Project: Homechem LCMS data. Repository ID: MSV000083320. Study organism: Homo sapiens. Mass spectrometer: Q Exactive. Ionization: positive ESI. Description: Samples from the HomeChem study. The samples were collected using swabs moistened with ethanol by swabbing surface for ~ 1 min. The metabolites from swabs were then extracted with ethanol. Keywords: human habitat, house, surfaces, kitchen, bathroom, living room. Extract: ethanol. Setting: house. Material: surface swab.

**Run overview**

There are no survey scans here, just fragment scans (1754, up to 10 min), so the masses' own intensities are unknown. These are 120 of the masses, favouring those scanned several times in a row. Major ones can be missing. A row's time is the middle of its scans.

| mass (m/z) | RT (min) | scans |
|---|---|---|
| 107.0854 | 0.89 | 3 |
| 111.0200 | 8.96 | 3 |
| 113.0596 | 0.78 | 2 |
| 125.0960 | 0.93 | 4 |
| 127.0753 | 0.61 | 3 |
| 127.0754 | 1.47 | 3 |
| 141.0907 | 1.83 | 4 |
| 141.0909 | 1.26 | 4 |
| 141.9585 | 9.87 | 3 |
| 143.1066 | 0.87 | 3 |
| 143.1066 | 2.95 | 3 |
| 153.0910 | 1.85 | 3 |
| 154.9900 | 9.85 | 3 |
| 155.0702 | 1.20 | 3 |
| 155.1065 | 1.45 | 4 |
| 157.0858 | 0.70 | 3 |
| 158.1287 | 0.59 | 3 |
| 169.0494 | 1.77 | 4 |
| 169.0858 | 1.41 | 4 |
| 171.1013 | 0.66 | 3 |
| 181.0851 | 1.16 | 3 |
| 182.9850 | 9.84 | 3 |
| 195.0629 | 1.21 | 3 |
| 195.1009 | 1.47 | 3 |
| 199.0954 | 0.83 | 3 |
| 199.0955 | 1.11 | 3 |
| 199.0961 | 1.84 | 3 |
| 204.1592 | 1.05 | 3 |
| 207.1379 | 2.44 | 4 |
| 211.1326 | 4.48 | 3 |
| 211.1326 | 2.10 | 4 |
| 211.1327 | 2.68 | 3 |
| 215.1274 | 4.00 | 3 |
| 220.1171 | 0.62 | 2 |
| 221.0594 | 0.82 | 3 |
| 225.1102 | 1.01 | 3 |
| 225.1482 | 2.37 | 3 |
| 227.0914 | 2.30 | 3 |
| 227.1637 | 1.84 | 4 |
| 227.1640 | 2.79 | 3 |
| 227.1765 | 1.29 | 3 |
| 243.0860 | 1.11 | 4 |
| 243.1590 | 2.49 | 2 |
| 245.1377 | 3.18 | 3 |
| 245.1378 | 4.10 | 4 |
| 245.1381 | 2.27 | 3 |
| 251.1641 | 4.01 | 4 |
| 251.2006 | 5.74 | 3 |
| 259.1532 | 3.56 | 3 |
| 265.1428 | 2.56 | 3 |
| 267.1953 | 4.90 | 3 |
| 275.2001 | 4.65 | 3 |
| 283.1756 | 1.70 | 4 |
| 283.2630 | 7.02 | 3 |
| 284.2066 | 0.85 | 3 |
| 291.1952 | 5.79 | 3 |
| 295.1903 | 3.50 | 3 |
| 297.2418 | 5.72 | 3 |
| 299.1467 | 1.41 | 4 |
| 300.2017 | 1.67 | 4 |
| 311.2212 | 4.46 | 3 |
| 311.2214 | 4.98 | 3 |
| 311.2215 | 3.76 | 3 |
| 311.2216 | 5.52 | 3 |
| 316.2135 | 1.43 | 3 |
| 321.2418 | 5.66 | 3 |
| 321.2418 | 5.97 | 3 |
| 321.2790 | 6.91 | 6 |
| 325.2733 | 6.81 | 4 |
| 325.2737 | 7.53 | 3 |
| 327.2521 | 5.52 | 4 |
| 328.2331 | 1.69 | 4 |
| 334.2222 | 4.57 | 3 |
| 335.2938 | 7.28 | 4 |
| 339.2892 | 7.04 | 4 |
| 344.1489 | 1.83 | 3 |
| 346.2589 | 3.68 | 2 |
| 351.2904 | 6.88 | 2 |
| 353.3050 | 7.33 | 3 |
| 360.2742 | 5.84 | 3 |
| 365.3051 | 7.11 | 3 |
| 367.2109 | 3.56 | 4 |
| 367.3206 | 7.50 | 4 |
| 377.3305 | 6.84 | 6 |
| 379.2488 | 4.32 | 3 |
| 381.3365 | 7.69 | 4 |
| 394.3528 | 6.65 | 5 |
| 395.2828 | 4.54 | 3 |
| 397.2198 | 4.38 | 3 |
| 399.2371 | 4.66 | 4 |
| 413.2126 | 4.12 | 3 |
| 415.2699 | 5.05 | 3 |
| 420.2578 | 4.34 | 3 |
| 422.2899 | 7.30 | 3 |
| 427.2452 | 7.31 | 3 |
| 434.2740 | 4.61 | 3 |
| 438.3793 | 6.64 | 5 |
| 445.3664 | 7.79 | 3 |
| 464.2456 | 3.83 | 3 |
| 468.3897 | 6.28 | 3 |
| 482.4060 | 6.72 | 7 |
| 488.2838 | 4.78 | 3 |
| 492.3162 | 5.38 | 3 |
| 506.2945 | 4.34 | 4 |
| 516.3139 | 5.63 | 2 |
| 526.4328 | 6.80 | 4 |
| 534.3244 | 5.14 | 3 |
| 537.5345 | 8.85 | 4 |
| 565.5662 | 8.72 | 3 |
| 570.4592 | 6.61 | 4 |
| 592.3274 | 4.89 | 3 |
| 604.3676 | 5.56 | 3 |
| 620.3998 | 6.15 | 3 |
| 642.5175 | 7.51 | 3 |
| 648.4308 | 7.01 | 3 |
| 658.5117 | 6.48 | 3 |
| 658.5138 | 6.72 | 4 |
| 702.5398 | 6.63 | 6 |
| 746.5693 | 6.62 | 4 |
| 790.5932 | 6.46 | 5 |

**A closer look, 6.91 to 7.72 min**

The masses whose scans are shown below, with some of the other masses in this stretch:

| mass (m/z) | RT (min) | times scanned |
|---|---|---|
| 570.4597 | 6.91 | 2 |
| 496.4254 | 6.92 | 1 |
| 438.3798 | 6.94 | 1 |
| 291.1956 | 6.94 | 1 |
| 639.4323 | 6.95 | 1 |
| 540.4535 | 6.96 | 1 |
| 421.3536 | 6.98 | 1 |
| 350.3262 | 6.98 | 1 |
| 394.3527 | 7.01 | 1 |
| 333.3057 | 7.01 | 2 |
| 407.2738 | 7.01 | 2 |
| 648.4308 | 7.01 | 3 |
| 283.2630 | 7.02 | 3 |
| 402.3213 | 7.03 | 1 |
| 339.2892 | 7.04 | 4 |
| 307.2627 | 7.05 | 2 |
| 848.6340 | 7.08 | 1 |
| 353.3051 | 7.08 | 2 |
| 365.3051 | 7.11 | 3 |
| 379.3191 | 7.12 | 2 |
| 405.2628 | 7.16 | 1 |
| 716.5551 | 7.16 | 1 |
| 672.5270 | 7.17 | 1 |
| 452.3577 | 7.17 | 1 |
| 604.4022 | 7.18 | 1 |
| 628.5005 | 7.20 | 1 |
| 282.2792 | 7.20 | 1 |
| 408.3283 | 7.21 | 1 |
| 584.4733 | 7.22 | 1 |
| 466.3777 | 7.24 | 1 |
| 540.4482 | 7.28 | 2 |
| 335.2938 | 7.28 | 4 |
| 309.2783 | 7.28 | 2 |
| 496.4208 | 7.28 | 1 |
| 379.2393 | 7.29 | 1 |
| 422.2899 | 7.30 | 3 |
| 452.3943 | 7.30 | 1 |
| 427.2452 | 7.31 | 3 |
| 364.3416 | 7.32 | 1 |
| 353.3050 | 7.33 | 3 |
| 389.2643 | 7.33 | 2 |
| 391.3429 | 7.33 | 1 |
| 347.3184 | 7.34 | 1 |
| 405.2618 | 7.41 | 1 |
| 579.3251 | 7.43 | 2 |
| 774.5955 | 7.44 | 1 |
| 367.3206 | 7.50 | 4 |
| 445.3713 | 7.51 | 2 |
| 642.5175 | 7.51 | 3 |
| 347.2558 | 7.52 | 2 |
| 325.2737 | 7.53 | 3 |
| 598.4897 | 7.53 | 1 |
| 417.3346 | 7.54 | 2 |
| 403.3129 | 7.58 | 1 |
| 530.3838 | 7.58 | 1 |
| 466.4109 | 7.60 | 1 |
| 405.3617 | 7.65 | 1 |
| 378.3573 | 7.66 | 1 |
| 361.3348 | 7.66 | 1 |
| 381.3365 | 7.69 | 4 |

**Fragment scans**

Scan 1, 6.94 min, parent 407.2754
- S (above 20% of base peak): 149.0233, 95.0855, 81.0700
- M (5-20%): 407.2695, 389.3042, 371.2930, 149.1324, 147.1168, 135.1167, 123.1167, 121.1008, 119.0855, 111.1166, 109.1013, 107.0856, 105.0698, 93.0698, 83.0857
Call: Best ion formula, uncertain: C22H40NaO5+. Another ion of the same compound would help confirm this.

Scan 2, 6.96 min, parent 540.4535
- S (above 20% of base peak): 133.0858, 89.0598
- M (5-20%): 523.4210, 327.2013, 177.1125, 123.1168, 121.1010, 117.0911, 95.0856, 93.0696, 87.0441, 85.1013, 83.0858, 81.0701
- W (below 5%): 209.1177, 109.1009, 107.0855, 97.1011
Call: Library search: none. No confident formula. Small ions: 123.1168 C9H15+, 117.0911 C6H13O2+, 95.0856 C7H11+, 93.0696 C7H9+, 89.0598 C4H9O2+, 87.0441 C4H7O2+, 85.1013 C6H13+, 83.0858 C6H11+, 81.0701 C6H9+.

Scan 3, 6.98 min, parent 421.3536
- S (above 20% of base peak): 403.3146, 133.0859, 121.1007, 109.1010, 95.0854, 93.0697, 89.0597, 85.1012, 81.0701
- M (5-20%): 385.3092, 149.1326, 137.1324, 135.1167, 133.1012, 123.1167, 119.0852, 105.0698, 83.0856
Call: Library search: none. Candidate ion formulas, none certain: C23H49O6+ 0.10. Small ions: 149.1326 C11H17+, 137.1324 C10H17+, 135.1167 C10H15+, 123.1167 C9H15+, 119.0852 C9H11+, 109.1010 C8H13+, 105.0698 C8H9+, 95.0854 C7H11+, 93.0697 C7H9+, 89.0597 C4H9O2+, 85.1012 C6H13+, 83.0856 C6H11+, 81.0701 C6H9+.

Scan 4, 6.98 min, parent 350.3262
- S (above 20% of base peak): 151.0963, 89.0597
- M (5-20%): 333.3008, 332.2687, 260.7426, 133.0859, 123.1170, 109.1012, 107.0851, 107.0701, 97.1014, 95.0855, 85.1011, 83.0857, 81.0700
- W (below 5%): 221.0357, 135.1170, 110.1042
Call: Tentatively 2-[2-(2-tridecoxyethoxy)ethoxy]ethanol, CCCCCCCCCCCCCOCCOCCOCCO or a related isomer (C19H40O4, [M+NH4]+). Estimated probability 0.56. Class: Organooxygen compounds.
Peak assignments: 81.0700 = C6H9+; 83.0857 = C6H11+; 85.1011 = C6H13+; 95.0855 = C7H11+; 97.1014 = C7H13+; 107.0701 = C4H11O3+; 107.0851 = C8H11+; 109.1012 = C8H13+; 123.1170 = C9H15+; 135.1170 = C10H15+; 151.0963 = C6H15O4+ (loss of C13H29N); 333.3008 = C19H41O4+ (loss of NH3)

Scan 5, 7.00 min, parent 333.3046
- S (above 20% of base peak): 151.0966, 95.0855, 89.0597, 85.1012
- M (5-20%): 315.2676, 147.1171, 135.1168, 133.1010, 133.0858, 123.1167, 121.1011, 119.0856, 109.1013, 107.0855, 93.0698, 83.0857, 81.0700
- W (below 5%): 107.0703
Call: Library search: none. No confident formula. Small ions: 123.1167 C9H15+, 119.0856 C9H11+, 109.1013 C8H13+, 107.0855 C8H11+, 95.0855 C7H11+, 93.0698 C7H9+, 89.0597 C4H9O2+, 85.1012 C6H13+, 83.0857 C6H11+, 81.0700 C6H9+.

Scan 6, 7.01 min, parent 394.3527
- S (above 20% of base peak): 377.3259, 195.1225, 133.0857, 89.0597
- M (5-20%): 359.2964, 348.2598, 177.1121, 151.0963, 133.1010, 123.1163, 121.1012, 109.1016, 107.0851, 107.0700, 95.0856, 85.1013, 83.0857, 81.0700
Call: Likely formula C21H44O5 ([M+NH4]+, ion C21H48NO5+). Estimated probability 0.90. Class: Organooxygen compounds.
Peak assignments: 81.0700 = C6H9+; 83.0857 = C6H11+; 85.1013 = C6H13+; 95.0856 = C7H11+; 107.0700 = C4H11O3+; 107.0851 = C8H11+; 109.1016 = C8H13+; 123.1163 = C9H15+; 151.0963 = C6H15O4+; 195.1225 = C8H19O5+ (loss of C13H29N); 377.3259 = C21H45O5+ (loss of NH3)
Chance of each structure for C21H44O5 [M+NH4]+: 13% 2-[2-[2-(2-tridecoxyethoxy)ethoxy]ethoxy]ethanol, CCCCCCCCCCCCCOCCOCCOCCOCCO; 6% 2-[2-[2-(2-tridecan-7-yloxyethoxy)ethoxy]ethoxy]ethanol, CCCCCCC(CCCCCC)OCCOCCOCCOCCO; 4% CCCCCCCCCCCC(C)OCCOCCOCCOCCO (in silico); 77% other

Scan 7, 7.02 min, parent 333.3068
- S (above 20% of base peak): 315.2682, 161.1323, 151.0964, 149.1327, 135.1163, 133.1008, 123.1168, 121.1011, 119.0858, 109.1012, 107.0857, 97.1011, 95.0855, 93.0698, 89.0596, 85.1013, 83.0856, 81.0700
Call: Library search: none. No confident formula. Small ions: 123.1168 C9H15+, 119.0858 C9H11+, 109.1012 C8H13+, 107.0857 C8H11+, 97.1011 C7H13+, 95.0855 C7H11+, 93.0698 C7H9+, 89.0596 C4H9O2+, 85.1013 C6H13+, 83.0856 C6H11+, 81.0700 C6H9+.

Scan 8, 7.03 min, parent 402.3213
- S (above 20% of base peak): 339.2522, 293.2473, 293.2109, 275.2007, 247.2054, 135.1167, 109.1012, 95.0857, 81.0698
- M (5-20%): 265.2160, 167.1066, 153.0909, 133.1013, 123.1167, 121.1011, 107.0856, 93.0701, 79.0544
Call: Likely formula C22H40O5 ([M+NH4]+, ion C22H44NO5+). Estimated probability 0.80.
Peak assignments: 79.0544 = C6H7+; 81.0698 = C6H9+; 93.0701 = C7H9+; 95.0857 = C7H11+; 107.0856 = C8H11+; 109.1012 = C8H13+; 123.1167 = C9H15+; 135.1167 = C10H15+; 153.0909 = C9H13O2+; 167.1066 = C10H15O2+; 293.2473 = C19H33O2+; 339.2522 = C20H35O4+

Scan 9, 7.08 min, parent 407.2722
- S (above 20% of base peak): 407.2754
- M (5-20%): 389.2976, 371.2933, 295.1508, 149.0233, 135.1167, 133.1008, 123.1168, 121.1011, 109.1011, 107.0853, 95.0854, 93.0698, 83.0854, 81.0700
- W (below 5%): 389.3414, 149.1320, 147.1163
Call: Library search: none. Candidate ion formulas, none certain: C31H35+ 0.38; C23H39N2O2S+ 0.09. Small ions: 149.1320 C11H17+, 147.1163 C11H15+, 135.1167 C10H15+, 123.1168 C9H15+, 109.1011 C8H13+, 107.0853 C8H11+, 95.0854 C7H11+, 93.0698 C7H9+, 83.0854 C6H11+, 81.0700 C6H9+.

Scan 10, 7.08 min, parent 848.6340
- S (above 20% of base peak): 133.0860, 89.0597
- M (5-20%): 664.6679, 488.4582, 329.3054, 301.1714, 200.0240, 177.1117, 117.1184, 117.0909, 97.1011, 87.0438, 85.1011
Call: Likely formula C42H86O15 ([M+NH4]+, ion C42H90NO15+). Estimated probability 0.78. Class: Organooxygen compounds.
Peak assignments: 85.1011 = C6H13+; 87.0438 = C4H7O2+; 89.0597 = C4H9O2+; 97.1011 = C7H13+; 117.0909 = C6H13O2+; 177.1117 = C8H17O4+; 329.3054 = C20H41O3+
Chance of each structure for C42H86O15 [M+NH4]+: 47% CCCCCCCCCCCCCCOCCOCCOCCOCCOCCOCCOCCOCCOCCOCCOCCOCCOCCOCCO; 53% other

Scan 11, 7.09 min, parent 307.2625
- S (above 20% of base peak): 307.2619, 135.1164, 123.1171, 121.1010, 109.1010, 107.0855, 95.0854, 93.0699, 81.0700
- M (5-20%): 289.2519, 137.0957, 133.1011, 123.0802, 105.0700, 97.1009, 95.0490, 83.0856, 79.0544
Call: Likely formula C20H34O2 ([M+H]+, ion C20H35O2+). Estimated probability 0.94. Class: Fatty Acyls.
Peak assignments: 79.0544 = C6H7+; 81.0700 = C6H9+; 83.0856 = C6H11+; 93.0699 = C7H9+; 95.0490 = C6H7O+; 95.0854 = C7H11+; 97.1009 = C7H13+; 105.0700 = C8H9+; 107.0855 = C8H11+; 109.1010 = C8H13+ (loss of C12H22O2); 123.1171 = C9H15+ (loss of C11H20O2); 135.1164 = C10H15+ (loss of C10H20O2); 137.0957 = C9H13O+ (loss of C11H22O); 289.2519 = C20H33O+ (loss of H2O); 307.2619 = C20H35O2+ (precursor)

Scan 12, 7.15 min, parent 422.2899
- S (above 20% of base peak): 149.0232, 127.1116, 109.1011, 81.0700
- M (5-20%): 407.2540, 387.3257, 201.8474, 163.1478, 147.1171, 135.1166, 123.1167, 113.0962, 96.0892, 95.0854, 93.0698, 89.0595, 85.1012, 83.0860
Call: Best ion formula, uncertain: C24H40NO5+. Estimated probability 0.86.
Peak assignments: 81.0700 = C6H9+; 83.0860 = C6H11+; 85.1012 = C6H13+; 93.0698 = C7H9+; 95.0854 = C7H11+; 109.1011 = C8H13+; 113.0962 = C7H13O+; 123.1167 = C9H15+; 127.1116 = C8H15O+; 135.1166 = C10H15+; 147.1171 = C11H15+; 149.0232 = C8H5O3+; 163.1478 = C12H19+

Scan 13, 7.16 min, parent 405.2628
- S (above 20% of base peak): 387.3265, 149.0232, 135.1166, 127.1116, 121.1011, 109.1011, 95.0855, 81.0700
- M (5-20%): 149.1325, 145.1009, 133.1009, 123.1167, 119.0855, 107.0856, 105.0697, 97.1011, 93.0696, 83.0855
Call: Best ion formula, uncertain: C24H37O5+. Estimated probability 0.64.
Peak assignments: 81.0700 = C6H9+; 83.0855 = C6H11+; 93.0696 = C7H9+; 95.0855 = C7H11+; 97.1011 = C7H13+; 105.0697 = C8H9+; 107.0856 = C8H11+; 109.1011 = C8H13+; 119.0855 = C9H11+; 123.1167 = C9H15+; 127.1116 = C8H15O+; 135.1166 = C10H15+; 145.1009 = C11H13+; 149.0232 = C8H5O3+; 149.1325 = C11H17+

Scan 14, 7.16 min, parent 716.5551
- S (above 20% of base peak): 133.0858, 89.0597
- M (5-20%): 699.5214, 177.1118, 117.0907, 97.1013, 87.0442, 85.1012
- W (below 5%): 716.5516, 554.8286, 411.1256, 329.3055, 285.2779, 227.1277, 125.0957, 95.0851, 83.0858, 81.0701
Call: Tentatively CCCCCCCCCCCCCCOCCOCCOCCOCCOCCOCCOCCOCCOCCOCCOCCO or a related isomer (C36H74O12, [M+NH4]+). Estimated probability 0.69. Class: Organooxygen compounds.
Peak assignments: 85.1012 = C6H13+; 87.0442 = C4H7O2+; 89.0597 = C4H9O2+; 97.1013 = C7H13+; 117.0907 = C6H13O2+; 177.1118 = C8H17O4+; 699.5214 = C36H75O12+ (loss of NH3); 716.5516 = C36H78NO12+ (precursor)

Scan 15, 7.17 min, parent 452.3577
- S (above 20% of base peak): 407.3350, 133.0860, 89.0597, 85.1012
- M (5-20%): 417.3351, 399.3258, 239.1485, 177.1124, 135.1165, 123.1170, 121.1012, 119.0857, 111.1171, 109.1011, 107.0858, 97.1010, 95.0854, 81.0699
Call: Best ion formula, uncertain: C23H50NO7+. Estimated probability 0.73. Class: Carboxylic acids and derivatives. A better scan would help confirm this.
Peak assignments: 81.0699 = C6H9+; 85.1012 = C6H13+; 89.0597 = C4H9O2+; 95.0854 = C7H11+; 97.1010 = C7H13+; 107.0858 = C8H11+; 109.1011 = C8H13+; 111.1171 = C8H15+; 119.0857 = C9H11+; 123.1170 = C9H15+; 135.1165 = C10H15+; 177.1124 = C8H17O4+; 239.1485 = C10H23O6+; 407.3350 = C22H47O6+ (loss of CH3NO)

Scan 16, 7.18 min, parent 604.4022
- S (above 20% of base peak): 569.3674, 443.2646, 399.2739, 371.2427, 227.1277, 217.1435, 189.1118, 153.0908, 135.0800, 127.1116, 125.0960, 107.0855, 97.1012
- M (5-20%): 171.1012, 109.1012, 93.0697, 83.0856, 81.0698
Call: Likely formula C31H54O10 ([M+NH4]+, ion C31H58NO10+). Estimated probability 0.81.
Peak assignments: 81.0698 = C6H9+; 83.0856 = C6H11+; 93.0697 = C7H9+; 97.1012 = C7H13+; 107.0855 = C8H11+; 109.1012 = C8H13+; 127.1116 = C8H15O+; 153.0908 = C9H13O2+; 171.1012 = C9H15O3+; 189.1118 = C9H17O4+; 217.1435 = C11H21O4+; 227.1277 = C12H19O4+; 371.2427 = C20H35O6+; 399.2739 = C22H39O6+; 443.2646 = C23H39O8+ (loss of C8H19NO2); 569.3674 = C31H53O9+ (loss of H2O + NH3)

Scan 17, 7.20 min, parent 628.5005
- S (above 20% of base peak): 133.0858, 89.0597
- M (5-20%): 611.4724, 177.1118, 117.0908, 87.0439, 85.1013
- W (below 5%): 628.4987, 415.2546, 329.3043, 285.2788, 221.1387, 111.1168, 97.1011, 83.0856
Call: Tentatively CCCCCCCCCCCCCCOCCOCCOCCOCCOCCOCCOCCOCCOCCO or a related isomer (C32H66O10, [M+NH4]+). Estimated probability 0.52. Class: Organooxygen compounds.
Peak assignments: 85.1013 = C6H13+; 87.0439 = C4H7O2+; 89.0597 = C4H9O2+; 97.1011 = C7H13+; 117.0908 = C6H13O2+; 177.1118 = C8H17O4+; 285.2788 = C18H37O2+; 611.4724 = C32H67O10+ (loss of NH3); 628.4987 = C32H70NO10+ (precursor)

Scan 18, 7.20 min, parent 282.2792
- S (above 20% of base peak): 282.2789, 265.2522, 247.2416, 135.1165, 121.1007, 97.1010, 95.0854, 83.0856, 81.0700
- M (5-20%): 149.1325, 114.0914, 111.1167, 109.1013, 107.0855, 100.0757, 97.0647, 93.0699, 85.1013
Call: Tentatively the lipid FA 18:1 amide (C18H35NO, [M+H]+). Estimated probability 0.52.
Peak assignments: 81.0700 = C6H9+; 83.0856 = C6H11+ (loss of C12H25NO); 85.1013 = C6H13+ (loss of C12H23NO); 93.0699 = C7H9+; 95.0854 = C7H11+ (loss of C11H25NO); 97.0647 = C6H9O+ (loss of C12H27N); 97.1010 = C7H13+ (loss of C11H23NO); 100.0757 = C5H10NO+ (loss of C13H26); 107.0855 = C8H11+; 109.1013 = C8H13+ (loss of C10H23NO); 111.1167 = C8H15+ (loss of C10H21NO); 114.0914 = C6H12NO+ (loss of C12H24); 135.1165 = C10H15+; 149.1325 = C11H17+; 247.2416 = C18H31+ (loss of H2O + NH3); 265.2522 = C18H33O+ (loss of NH3); 282.2789 = C18H36NO+ (precursor)

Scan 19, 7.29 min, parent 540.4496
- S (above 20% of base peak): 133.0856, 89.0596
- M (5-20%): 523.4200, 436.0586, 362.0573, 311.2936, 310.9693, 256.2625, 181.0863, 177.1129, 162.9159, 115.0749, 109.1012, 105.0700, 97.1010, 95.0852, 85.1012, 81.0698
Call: Best ion formula, uncertain: C28H62NO8+. A better scan would help confirm this. Estimated probability 0.72.
Peak assignments: 81.0698 = C6H9+; 85.1012 = C6H13+; 95.0852 = C7H11+; 97.1010 = C7H13+; 105.0700 = C8H9+; 109.1012 = C8H13+; 115.0749 = C6H11O2+; 181.0863 = C10H13O3+; 256.2625 = C16H34NO+; 523.4200 = C28H59O8+ (loss of NH3)
Chance of each structure for C28H58O8 [M+NH4]+: 33% CCCCCCCCCCCCCCOCCOCCOCCOCCOCCOCCOCCO; 67% other

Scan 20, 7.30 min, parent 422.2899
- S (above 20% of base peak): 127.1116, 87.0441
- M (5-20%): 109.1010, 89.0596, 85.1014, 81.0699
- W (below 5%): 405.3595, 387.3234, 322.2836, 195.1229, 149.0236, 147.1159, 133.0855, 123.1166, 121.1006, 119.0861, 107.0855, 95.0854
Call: Best ion formula, uncertain: C24H40NO5+. A better scan would help confirm this. Estimated probability 0.81.
Peak assignments: 81.0699 = C6H9+; 85.1014 = C6H13+; 87.0441 = C4H7O2+; 95.0854 = C7H11+; 109.1010 = C8H13+; 127.1116 = C8H15O+; 149.0236 = C8H5O3+

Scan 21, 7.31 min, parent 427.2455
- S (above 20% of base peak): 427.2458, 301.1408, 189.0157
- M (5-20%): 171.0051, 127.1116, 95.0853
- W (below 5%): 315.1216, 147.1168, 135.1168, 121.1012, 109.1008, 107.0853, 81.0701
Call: Likely formula C24H36O5 ([M+Na]+, ion C24H36NaO5+). Estimated probability 0.85. Class: Benzene and substituted derivatives.
Peak assignments: 81.0701 = C6H9+; 95.0853 = C7H11+; 109.1008 = C8H13+; 127.1116 = C8H15O+; 189.0157 = C8H6NaO4+; 301.1408 = C16H22NaO4+ (loss of C8H14O); 315.1216 = C16H20NaO5+ (loss of C8H16); 427.2458 = C24H36NaO5+ (precursor)
Chance of each structure for C24H36O5 [M+Na]+: 11% 2-O-octanoyl 1-O-octyl benzene-1,2-dicarboxylate, CCCCCCCCOC(=O)c1ccccc1C(=O)OC(=O)CCCCCCC; 6% CCCCC(CC)COC(=O)c1ccccc1C(=O)OCC(CC)CCC(C)=O (in silico); 83% other

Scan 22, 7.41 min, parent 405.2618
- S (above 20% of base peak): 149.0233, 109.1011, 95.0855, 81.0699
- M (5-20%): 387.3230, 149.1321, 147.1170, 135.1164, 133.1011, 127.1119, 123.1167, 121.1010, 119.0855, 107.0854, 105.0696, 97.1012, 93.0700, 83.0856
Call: Likely formula C24H36O5 ([M+H]+, ion C24H37O5+). Estimated probability 0.76.
Peak assignments: 81.0699 = C6H9+; 83.0856 = C6H11+; 93.0700 = C7H9+; 95.0855 = C7H11+; 97.1012 = C7H13+; 105.0696 = C8H9+; 107.0854 = C8H11+; 109.1011 = C8H13+; 119.0855 = C9H11+; 123.1167 = C9H15+; 127.1119 = C8H15O+; 135.1164 = C10H15+; 147.1170 = C11H15+; 149.0233 = C8H5O3+; 149.1321 = C11H17+

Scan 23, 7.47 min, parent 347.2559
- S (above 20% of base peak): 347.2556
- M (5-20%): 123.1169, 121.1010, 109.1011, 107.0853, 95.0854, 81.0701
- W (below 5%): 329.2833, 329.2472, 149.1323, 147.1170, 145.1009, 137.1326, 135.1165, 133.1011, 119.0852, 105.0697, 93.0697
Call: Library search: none. Candidate ion formulas, none certain: C20H36NaO3+ 0.17. Small ions: 149.1323 C11H17+, 147.1170 C11H15+, 145.1009 C11H13+, 137.1326 C10H17+, 135.1165 C10H15+, 123.1169 C9H15+, 119.0852 C9H11+, 109.1011 C8H13+, 107.0853 C8H11+, 105.0697 C8H9+, 95.0854 C7H11+, 93.0697 C7H9+, 81.0701 C6H9+.

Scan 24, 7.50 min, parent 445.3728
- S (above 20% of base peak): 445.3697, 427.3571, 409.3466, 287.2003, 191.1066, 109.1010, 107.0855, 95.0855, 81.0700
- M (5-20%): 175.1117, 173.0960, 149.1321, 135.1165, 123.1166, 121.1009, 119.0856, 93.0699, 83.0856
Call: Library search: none. No confident formula. Small ions: 149.1321 C11H17+, 135.1165 C10H15+, 123.1166 C9H15+, 119.0856 C9H11+, 109.1010 C8H13+, 107.0855 C8H11+, 95.0855 C7H11+, 93.0699 C7H9+, 83.0856 C6H11+, 81.0700 C6H9+.

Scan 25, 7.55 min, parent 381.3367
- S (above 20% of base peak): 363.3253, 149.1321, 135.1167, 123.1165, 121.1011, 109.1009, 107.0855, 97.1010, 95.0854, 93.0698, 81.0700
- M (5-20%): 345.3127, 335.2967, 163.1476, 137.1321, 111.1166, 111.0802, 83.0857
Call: Tentatively the lipid FA 24:1;O2 (C24H46O4, [M+H-H2O]+). Estimated probability 0.66.
Peak assignments: 81.0700 = C6H9+; 83.0857 = C6H11+; 93.0698 = C7H9+; 95.0854 = C7H11+; 97.1010 = C7H13+; 107.0855 = C8H11+; 109.1009 = C8H13+; 111.0802 = C7H11O+; 111.1166 = C8H15+; 123.1165 = C9H15+; 135.1167 = C10H15+; 137.1321 = C10H17+; 149.1321 = C11H17+; 163.1476 = C12H19+; 363.3253 = C24H43O2+ (loss of H2O)

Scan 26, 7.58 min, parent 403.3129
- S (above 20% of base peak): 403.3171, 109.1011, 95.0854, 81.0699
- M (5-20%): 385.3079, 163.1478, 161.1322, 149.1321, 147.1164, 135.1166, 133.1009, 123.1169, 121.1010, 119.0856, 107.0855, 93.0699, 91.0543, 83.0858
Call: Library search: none. No confident formula. Small ions: 163.1478 C12H19+, 161.1322 C12H17+, 149.1321 C11H17+, 147.1164 C11H15+, 135.1166 C10H15+, 123.1169 C9H15+, 119.0856 C9H11+, 109.1011 C8H13+, 107.0855 C8H11+, 95.0854 C7H11+, 93.0699 C7H9+, 91.0543 C7H7+, 83.0858 C6H11+, 81.0699 C6H9+.

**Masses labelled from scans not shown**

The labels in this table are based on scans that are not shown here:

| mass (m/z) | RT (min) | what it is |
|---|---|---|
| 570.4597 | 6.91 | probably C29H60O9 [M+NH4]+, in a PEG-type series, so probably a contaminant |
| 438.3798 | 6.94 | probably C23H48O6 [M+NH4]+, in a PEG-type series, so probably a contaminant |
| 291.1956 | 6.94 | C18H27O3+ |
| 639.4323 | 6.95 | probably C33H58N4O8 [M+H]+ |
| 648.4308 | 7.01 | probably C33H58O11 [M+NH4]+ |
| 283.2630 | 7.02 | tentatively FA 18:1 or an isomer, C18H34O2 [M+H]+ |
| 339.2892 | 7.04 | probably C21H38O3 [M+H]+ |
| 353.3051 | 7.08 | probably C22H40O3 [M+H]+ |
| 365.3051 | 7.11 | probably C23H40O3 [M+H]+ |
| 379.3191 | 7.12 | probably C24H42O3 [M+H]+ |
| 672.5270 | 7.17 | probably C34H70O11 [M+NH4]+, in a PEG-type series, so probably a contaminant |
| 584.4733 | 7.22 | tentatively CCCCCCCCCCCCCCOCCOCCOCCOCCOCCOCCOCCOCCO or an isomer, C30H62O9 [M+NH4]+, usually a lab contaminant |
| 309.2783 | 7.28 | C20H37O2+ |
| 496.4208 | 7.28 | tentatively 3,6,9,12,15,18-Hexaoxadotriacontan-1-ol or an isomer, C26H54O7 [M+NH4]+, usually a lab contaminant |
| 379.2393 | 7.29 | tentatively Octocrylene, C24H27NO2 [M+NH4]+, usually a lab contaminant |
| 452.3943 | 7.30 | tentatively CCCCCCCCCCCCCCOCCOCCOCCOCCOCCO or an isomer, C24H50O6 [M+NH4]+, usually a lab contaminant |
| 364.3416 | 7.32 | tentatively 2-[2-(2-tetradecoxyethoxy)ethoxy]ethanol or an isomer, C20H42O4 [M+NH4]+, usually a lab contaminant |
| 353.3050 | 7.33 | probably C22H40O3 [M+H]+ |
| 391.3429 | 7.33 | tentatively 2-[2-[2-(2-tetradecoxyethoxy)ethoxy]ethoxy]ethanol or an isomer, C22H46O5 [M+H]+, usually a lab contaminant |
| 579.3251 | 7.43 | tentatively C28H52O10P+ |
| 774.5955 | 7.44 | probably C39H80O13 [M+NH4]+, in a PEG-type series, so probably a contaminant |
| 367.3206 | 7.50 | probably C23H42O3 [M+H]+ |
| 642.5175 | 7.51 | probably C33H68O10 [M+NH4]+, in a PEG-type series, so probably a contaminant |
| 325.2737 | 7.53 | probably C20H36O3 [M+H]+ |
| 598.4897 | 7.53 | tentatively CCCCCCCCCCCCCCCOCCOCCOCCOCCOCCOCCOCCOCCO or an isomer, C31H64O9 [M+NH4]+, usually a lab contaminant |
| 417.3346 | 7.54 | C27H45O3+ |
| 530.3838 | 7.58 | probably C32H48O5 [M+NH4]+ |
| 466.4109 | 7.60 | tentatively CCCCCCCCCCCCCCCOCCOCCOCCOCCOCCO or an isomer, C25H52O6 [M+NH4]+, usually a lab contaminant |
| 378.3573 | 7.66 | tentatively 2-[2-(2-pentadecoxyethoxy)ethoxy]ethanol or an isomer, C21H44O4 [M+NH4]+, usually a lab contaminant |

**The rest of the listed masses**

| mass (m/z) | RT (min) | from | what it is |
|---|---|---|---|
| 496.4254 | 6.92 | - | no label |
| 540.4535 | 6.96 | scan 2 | no label |
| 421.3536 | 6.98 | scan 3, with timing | probably [M+H]+ of the molecule that gives 438.3798 (C23H48O6), in a PEG-type series, so probably a contaminant |
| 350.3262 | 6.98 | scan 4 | tentatively 2-[2-(2-tridecoxyethoxy)ethoxy]ethanol or an isomer, C19H40O4 [M+NH4]+, usually a lab contaminant |
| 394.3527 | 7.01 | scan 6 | probably C21H44O5 [M+NH4]+, in a PEG-type series, so probably a contaminant |
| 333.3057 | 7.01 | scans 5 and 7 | no label |
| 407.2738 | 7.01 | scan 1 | tentatively C22H40NaO5+ |
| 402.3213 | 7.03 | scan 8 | probably C22H40O5 [M+NH4]+ |
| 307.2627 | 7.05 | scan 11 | probably C20H34O2 [M+H]+ |
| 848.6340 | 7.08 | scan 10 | probably C42H86O15 [M+NH4]+ |
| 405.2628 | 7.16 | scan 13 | tentatively C24H37O5+ |
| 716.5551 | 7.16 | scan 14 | tentatively CCCCCCCCCCCCCCOCCOCCOCCOCCOCCOCCOCCOCCOCCOCCOCCO or an isomer, C36H74O12 [M+NH4]+, usually a lab contaminant |
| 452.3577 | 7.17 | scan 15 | tentatively C23H50NO7+ |
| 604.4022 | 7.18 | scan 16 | probably C31H54O10 [M+NH4]+ |
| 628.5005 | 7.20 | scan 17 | tentatively CCCCCCCCCCCCCCOCCOCCOCCOCCOCCOCCOCCOCCOCCO or an isomer, C32H66O10 [M+NH4]+, usually a lab contaminant |
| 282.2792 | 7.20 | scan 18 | tentatively FA 18:1 amide, C18H35NO [M+H]+, usually a lab contaminant |
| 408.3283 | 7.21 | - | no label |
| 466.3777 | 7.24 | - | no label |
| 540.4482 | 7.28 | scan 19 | tentatively C28H62NO8+, in a PEG-type series, so probably a contaminant |
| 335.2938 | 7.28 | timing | probably [M+H-H2O]+ of the molecule that gives 353.3050 (C22H40O3) |
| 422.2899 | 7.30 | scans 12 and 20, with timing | probably [M+NH4]+ of the molecule that gives 427.2452 (C24H36O5) |
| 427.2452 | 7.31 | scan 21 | probably C24H36O5 [M+Na]+ |
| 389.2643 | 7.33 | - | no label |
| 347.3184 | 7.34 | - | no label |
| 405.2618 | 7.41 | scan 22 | probably C24H36O5 [M+H]+ |
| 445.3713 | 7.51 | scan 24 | no label |
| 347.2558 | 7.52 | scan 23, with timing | probably [M+Na]+ of the molecule that gives 325.2737 (C20H36O3) |
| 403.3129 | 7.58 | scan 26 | no label |
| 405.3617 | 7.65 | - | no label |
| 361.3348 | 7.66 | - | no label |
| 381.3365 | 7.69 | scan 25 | tentatively FA 24:1;O2, C24H46O4 [M+H-H2O]+ |

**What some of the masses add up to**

- At 6.94 min, 2 masses probably come from one molecule, C23H48O6, in a PEG-type series, so probably a contaminant: 438.3798 [M+NH4]+ and 421.3536 [M+H]+.
- At 7.31 min, 2 masses probably come from one molecule, C24H36O5: 427.2452 [M+Na]+ and 422.2899 [M+NH4]+.
- At 7.33 min, 2 masses probably come from one molecule, C22H40O3: 353.3050 [M+H]+ and 335.2938 [M+H-H2O]+.
- At 7.53 min, 2 masses probably come from one molecule, C20H36O3: 325.2737 [M+H]+ and 347.2558 [M+Na]+.